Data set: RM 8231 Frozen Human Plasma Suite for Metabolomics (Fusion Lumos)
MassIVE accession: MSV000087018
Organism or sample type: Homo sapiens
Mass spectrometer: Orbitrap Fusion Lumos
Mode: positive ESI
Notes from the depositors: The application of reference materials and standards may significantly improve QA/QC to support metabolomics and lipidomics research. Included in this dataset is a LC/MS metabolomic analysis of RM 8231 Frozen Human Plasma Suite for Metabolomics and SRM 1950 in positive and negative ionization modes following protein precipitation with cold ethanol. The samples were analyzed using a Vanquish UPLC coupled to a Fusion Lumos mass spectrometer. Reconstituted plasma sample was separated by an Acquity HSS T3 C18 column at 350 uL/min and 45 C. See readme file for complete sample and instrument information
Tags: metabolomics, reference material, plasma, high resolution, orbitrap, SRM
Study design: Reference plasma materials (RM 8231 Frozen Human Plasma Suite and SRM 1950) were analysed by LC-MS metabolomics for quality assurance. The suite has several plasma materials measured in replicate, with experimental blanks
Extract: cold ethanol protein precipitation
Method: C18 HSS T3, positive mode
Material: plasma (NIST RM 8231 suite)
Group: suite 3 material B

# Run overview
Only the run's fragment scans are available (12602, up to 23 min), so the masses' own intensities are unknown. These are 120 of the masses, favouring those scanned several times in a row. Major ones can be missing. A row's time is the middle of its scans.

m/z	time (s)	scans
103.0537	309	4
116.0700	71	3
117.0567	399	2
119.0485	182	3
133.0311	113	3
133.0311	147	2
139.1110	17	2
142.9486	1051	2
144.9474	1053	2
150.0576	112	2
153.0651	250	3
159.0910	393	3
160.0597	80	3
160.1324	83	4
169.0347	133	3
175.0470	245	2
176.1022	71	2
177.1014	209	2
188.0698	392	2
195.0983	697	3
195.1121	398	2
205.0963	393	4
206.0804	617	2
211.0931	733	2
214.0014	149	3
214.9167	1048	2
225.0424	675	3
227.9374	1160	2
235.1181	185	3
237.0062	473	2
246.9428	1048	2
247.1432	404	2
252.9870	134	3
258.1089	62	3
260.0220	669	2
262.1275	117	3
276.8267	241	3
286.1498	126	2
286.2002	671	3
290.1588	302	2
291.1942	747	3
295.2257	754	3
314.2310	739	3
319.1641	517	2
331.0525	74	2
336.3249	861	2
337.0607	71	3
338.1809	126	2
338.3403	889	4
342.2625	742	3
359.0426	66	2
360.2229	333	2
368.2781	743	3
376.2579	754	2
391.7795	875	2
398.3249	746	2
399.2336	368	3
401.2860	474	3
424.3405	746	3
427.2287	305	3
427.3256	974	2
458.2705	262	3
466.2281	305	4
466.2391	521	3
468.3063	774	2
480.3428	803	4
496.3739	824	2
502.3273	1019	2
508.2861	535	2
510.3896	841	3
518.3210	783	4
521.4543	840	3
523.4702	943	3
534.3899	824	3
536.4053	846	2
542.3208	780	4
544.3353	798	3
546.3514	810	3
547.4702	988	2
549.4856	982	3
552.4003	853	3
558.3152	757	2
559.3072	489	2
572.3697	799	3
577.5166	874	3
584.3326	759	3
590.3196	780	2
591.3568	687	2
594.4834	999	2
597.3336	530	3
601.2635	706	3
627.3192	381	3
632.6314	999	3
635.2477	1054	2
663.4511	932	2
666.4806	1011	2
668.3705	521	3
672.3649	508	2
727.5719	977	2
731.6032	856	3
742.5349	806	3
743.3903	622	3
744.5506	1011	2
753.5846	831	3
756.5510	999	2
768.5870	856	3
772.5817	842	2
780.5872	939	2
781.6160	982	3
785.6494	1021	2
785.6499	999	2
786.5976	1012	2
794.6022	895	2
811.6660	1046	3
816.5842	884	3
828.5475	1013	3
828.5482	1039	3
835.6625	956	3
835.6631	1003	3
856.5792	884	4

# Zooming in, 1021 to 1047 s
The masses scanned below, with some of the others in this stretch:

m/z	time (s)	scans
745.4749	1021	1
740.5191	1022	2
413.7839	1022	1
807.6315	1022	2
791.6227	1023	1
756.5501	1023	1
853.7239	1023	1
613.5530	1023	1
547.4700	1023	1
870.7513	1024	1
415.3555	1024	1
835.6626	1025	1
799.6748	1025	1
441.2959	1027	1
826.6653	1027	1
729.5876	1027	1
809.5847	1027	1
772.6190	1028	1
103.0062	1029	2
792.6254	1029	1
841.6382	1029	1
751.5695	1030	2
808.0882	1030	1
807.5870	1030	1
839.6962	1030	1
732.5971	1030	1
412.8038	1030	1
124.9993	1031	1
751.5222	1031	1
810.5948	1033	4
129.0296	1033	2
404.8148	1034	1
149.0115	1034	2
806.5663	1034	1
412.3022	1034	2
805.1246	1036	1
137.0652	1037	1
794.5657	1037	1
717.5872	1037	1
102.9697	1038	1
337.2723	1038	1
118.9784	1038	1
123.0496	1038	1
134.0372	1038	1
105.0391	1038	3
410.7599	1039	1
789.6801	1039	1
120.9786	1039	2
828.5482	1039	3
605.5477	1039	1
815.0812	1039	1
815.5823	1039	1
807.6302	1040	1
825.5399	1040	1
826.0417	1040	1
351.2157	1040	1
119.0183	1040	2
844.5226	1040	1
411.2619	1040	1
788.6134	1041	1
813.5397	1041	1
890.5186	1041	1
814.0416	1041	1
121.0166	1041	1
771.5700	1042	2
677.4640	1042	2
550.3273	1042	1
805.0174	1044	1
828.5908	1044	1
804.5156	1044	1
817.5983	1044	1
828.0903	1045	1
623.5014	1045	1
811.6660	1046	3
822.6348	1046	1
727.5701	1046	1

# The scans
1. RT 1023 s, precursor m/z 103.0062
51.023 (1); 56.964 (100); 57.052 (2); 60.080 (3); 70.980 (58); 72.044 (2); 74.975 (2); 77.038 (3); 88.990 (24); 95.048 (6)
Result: Likely calcium adduct ion: CaC2H7O2+. Estimated probability 0.87.

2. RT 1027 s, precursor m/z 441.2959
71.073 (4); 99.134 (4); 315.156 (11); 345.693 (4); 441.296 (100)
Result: Likely formula C26H42O4 ([M+Na]+, ion C26H42NaO4+).

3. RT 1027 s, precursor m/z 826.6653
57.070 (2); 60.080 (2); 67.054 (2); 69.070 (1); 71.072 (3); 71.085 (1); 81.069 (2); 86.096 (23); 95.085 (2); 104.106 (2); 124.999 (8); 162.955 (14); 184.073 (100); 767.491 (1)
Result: Lipid: PC O-40:3 (C48H92NO7P, [M+H]+). Only the total of carbons and double bonds is known.
Fragment ions: 184.073 C5H15NO4P+; 124.999 C2H6O4P+; 86.096 C5H12N+

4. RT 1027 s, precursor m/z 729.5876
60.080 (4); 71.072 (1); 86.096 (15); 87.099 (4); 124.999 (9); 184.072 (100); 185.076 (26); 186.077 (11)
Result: Lipid: SM 36:2;O2 (C41H81N2O6P, [M+H]+).
Fragment ions: 184.072 C5H15NO4P+; 124.999 C2H6O4P+; 86.096 C5H12N+

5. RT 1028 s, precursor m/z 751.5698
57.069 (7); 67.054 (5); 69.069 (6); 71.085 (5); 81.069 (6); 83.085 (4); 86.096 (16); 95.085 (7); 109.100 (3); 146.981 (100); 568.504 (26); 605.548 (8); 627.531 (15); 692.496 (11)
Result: Comes out with scan 4, and together they fit one molecule, C41H81N2O6P, as [M+H]+ there and [M+Na]+ here. Probably SM 36:2;O2, C41H81N2O6P, as [M+Na]+. Estimated probability 0.85.
Fragment ions: 692.496 C38H72NNaO6P+; 146.981 C2H5NaO4P+; 95.085 C7H11+; 86.096 C5H12N+; 83.085 C6H11+; 81.069 C6H9+; 71.085 C5H11+; 69.069 C5H9+; 67.054 C5H7+; 57.069 C4H9+

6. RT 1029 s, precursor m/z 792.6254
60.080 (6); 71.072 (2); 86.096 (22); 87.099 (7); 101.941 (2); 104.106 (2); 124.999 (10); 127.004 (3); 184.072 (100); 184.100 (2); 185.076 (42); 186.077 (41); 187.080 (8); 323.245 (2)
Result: Small ions: 86.096 C5H12N+, 60.080 C3H10N+. No confident formula. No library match.

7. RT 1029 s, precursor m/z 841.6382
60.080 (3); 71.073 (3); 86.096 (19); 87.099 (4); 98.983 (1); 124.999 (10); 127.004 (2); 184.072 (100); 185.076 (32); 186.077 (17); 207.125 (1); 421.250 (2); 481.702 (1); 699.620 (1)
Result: Best ion formula, uncertain: C47H90N2O8P+. Another ion of the same compound would help confirm this. Estimated probability 0.61.
Fragment ions: 184.072 C5H15NO4P+; 124.999 C2H6O4P+; 86.096 C5H12N+

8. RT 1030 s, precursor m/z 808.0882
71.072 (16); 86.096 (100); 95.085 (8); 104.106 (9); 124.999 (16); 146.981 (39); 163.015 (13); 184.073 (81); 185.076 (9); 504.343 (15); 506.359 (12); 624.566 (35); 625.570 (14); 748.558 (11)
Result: Small ions: 104.106 C5H14NO+, 95.085 C7H11+, 86.096 C5H12N+. No confident formula. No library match.

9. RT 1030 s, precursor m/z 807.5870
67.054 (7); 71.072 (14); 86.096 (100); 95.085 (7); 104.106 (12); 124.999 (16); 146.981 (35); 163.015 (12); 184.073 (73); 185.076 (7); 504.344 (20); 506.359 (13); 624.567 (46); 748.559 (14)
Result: Small ions: 104.106 C5H14NO+, 95.085 C7H11+, 86.096 C5H12N+, 67.054 C5H7+. No confident formula. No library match.

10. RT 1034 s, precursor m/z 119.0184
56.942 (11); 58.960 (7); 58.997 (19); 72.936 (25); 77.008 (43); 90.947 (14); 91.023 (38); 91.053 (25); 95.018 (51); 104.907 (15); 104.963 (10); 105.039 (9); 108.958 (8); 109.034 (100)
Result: Likely magnesium adduct ion: MgC2H7O4+. Estimated probability 0.69.

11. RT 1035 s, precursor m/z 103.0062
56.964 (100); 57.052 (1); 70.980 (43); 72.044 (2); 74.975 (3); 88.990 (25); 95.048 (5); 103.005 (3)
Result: Likely calcium adduct ion: CaC2H7O2+. Estimated probability 0.87.

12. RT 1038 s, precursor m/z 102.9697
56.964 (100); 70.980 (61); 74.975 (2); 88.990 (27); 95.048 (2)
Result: Reads as inorganic or metal-containing ion. Estimated probability 0.80.

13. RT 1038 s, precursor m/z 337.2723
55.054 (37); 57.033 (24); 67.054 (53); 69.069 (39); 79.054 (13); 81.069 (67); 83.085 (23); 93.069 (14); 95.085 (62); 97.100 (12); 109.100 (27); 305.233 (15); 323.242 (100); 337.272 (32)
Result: Ion formula C21H37O3+; adduct and structure open. Possibly formed in the source. Estimated probability 1.00.
Fragment ions: 337.272 precursor; 109.100 C8H13+; 97.100 C7H13+; 95.085 C7H11+; 93.069 C7H9+; 83.085 C6H11+; 81.069 C6H9+; 79.054 C6H7+; 69.069 C5H9+; 67.054 C5H7+; 57.033 C3H5O+; 55.054 C4H7+

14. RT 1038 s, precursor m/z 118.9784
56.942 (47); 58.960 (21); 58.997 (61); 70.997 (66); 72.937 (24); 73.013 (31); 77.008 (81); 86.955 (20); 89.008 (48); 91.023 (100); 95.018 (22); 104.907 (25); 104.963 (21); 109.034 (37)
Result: Likely iron adduct ion: FeC2H7O2+. This scan alone may not settle the call. Estimated probability 0.95.

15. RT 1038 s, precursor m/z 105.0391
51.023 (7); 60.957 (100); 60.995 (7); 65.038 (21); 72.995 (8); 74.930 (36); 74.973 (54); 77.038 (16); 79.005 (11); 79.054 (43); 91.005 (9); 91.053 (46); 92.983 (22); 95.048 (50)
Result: No confident formula. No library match.

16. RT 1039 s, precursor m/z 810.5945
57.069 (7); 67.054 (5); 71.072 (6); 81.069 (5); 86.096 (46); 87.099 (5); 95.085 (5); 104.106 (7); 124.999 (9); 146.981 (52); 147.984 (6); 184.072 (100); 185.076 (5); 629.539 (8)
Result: Likely formula C46H84NO8P ([M+H]+, ion C46H85NO8P+). This scan alone may not settle the call. Estimated probability 0.81.
Fragment ions: 184.072 C5H15NO4P+; 124.999 C2H6O4P+; 104.106 C5H14NO+; 95.085 C7H11+; 86.096 C5H12N+; 81.069 C6H9+; 67.054 C5H7+; 57.069 C4H9+

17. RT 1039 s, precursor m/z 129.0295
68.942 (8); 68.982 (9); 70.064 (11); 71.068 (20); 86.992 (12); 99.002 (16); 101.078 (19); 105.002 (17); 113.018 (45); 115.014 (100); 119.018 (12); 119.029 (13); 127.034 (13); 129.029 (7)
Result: Likely magnesium adduct ion: MgC6H5N2+. Estimated probability 0.91.

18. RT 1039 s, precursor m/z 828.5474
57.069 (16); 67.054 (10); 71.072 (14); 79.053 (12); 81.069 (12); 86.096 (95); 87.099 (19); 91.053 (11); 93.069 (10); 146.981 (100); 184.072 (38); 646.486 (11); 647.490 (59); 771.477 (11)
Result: Likely formula C46H80NO8P ([M+Na]+, ion C46H80NNaO8P+). Estimated probability 0.82. Likely class: Glycerophospholipids.
Fragment ions: 771.477 C42H71NNaO8P+•; 146.981 C2H5NaO4P+; 93.069 C7H9+; 91.053 C7H7+; 86.096 C5H12N+; 81.069 C6H9+; 79.053 C6H7+; 67.054 C5H7+; 57.069 C4H9+

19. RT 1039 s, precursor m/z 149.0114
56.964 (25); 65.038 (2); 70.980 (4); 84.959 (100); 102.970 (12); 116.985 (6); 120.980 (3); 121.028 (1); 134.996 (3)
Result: Likely calcium adduct ion: CaC3H9O4+. Estimated probability 0.96.

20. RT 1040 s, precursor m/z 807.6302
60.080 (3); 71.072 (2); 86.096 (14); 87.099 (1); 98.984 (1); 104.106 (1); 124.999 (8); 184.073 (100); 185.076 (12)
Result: Best ion formula, uncertain: C45H89N2NaO6P+. This scan alone may not settle the call. Estimated probability 0.72.
Fragment ions: 86.096 C5H12N+

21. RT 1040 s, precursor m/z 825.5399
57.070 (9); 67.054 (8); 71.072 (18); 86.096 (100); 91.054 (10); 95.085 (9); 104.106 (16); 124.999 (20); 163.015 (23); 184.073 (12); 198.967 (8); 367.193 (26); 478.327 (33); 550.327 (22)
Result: Small ions: 104.106 C5H14NO+, 95.085 C7H11+, 91.054 C7H7+, 86.096 C5H12N+, 67.054 C5H7+, 57.070 C4H9+. No confident formula. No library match.

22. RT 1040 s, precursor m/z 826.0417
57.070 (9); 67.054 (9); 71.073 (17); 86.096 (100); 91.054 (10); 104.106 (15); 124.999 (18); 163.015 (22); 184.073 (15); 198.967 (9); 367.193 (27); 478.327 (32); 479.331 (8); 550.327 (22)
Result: Small ions: 104.106 C5H14NO+, 91.054 C7H7+, 86.096 C5H12N+, 67.054 C5H7+, 57.070 C4H9+. No confident formula. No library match.

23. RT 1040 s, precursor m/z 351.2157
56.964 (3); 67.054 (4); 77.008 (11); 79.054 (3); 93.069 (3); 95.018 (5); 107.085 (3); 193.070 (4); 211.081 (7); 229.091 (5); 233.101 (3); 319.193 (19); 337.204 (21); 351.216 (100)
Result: Small ions: 107.085 C8H11+, 93.069 C7H9+, 79.054 C6H7+, 67.054 C5H7+. No confident formula. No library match.

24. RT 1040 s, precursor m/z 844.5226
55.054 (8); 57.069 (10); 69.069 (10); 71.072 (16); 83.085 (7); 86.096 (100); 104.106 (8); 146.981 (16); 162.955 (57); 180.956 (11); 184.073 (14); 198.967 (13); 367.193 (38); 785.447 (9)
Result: Comes out with scan 18, and together they fit one molecule, C46H80NO8P, as [M+Na]+ there and [M+K]+ here. Going by this scan only: Small ions: 104.106 C5H14NO+, 86.096 C5H12N+, 83.085 C6H11+, 69.069 C5H9+, 57.069 C4H9+, 55.054 C4H7+. No confident formula. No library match.

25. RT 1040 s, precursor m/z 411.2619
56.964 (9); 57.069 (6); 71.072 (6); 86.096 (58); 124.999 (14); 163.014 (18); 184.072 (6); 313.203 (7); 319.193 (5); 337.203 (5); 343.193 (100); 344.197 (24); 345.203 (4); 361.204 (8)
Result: Small ions: 86.096 C5H12N+, 57.069 C4H9+. No confident formula. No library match.

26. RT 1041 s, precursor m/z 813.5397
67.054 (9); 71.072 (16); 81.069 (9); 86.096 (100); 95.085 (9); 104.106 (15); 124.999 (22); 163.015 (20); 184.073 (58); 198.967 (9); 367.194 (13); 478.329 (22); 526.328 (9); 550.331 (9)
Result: Small ions: 104.106 C5H14NO+, 95.085 C7H11+, 86.096 C5H12N+, 81.069 C6H9+, 67.054 C5H7+. No confident formula. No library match.

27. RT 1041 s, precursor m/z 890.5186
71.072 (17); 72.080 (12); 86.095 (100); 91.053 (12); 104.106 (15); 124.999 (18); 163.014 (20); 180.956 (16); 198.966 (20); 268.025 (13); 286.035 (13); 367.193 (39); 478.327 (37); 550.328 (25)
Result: Small ions: 104.106 C5H14NO+, 91.053 C7H7+, 86.095 C5H12N+, 72.080 C4H10N+. No confident formula. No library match.

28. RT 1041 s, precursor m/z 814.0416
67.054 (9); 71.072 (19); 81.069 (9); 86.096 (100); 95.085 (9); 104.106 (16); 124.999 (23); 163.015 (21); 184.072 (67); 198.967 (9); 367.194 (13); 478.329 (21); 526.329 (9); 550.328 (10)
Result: Small ions: 104.106 C5H14NO+, 95.085 C7H11+, 86.096 C5H12N+, 81.069 C6H9+, 67.054 C5H7+. No confident formula. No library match.

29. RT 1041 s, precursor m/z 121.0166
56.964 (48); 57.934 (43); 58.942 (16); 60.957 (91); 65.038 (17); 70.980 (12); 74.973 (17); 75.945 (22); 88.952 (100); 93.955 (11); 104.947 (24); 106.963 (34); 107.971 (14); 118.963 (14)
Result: Reads as inorganic or metal-containing ion. Estimated probability 0.80.

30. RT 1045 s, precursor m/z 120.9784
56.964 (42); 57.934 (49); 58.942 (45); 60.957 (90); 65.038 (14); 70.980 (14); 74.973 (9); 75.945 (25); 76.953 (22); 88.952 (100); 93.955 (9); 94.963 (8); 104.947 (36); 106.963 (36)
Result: Reads as inorganic or metal-containing ion. Estimated probability 0.80.

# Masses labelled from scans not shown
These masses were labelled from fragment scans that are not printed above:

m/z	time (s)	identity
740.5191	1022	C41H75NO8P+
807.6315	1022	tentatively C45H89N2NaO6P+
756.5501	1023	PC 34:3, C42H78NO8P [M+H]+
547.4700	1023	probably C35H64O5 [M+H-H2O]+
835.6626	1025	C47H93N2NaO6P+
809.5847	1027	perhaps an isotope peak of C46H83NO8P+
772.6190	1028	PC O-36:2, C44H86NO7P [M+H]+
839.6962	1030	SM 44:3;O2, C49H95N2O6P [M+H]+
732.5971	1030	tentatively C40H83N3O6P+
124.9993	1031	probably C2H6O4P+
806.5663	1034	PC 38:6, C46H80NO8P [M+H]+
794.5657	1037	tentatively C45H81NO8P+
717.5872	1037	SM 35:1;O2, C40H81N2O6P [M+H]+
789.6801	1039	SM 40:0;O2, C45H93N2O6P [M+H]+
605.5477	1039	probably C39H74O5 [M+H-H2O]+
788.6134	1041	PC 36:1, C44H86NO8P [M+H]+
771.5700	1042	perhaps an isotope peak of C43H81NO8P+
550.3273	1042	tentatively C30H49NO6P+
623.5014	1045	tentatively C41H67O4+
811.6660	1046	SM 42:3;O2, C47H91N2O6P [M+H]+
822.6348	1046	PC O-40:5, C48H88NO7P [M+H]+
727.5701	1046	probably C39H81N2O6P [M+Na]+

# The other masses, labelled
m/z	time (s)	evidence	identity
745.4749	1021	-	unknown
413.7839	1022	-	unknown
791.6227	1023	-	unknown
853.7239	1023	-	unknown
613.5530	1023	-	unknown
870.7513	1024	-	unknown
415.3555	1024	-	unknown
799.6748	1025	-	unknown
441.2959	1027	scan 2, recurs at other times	probably C26H42O4 [M+Na]+ (perhaps background, or a peak's tail)
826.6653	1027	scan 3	PC O-40:3, C48H92NO7P [M+H]+
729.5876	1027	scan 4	SM 36:2;O2, C41H81N2O6P [M+H]+
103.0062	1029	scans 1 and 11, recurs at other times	probably a calcium adduct ion (perhaps background, or a peak's tail)
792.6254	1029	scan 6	unknown
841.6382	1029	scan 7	tentatively C47H90N2O8P+
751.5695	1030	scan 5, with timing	probably [M+Na]+ of the molecule that gives 729.5876 (SM 36:2;O2)
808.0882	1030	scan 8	unknown
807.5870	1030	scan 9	unknown
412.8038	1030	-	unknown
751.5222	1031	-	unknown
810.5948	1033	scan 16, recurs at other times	probably C46H84NO8P [M+H]+ (perhaps background, or a peak's tail)
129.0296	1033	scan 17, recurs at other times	probably a magnesium adduct ion (perhaps background, or a peak's tail)
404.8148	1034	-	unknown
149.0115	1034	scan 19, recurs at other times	probably a calcium adduct ion (perhaps background, or a peak's tail)
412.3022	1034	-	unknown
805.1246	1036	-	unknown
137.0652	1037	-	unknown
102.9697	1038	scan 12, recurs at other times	probably an inorganic or metal-containing ion (perhaps background, or a peak's tail)
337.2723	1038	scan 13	C21H37O3+
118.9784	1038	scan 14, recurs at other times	probably an iron adduct ion (perhaps background, or a peak's tail)
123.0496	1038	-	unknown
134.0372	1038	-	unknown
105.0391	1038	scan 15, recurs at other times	unknown (perhaps background, or a peak's tail)
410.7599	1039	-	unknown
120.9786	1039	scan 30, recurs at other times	probably an inorganic or metal-containing ion (perhaps background, or a peak's tail)
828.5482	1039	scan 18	probably C46H80NO8P [M+Na]+
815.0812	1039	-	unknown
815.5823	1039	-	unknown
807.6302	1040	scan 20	tentatively C45H89N2NaO6P+
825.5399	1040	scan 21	unknown
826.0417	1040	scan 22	unknown
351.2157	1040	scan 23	unknown
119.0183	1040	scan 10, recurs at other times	probably a magnesium adduct ion (perhaps background, or a peak's tail)
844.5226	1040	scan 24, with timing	probably [M+K]+ of the molecule that gives 828.5482 (C46H80NO8P)
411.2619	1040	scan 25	unknown
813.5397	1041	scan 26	unknown
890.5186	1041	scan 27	unknown
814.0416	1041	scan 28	unknown
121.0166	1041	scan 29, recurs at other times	probably an inorganic or metal-containing ion (perhaps background, or a peak's tail)
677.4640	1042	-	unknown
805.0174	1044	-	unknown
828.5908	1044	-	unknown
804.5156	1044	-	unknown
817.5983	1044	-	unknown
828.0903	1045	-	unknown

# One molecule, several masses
- At 1027 s, 2 masses probably come from one molecule, SM 36:2;O2 (C41H81N2O6P): 729.5876 [M+H]+ and 751.5695 [M+Na]+.
- At 1039 s, 2 masses probably come from one molecule, C46H80NO8P: 828.5482 [M+Na]+ and 844.5226 [M+K]+.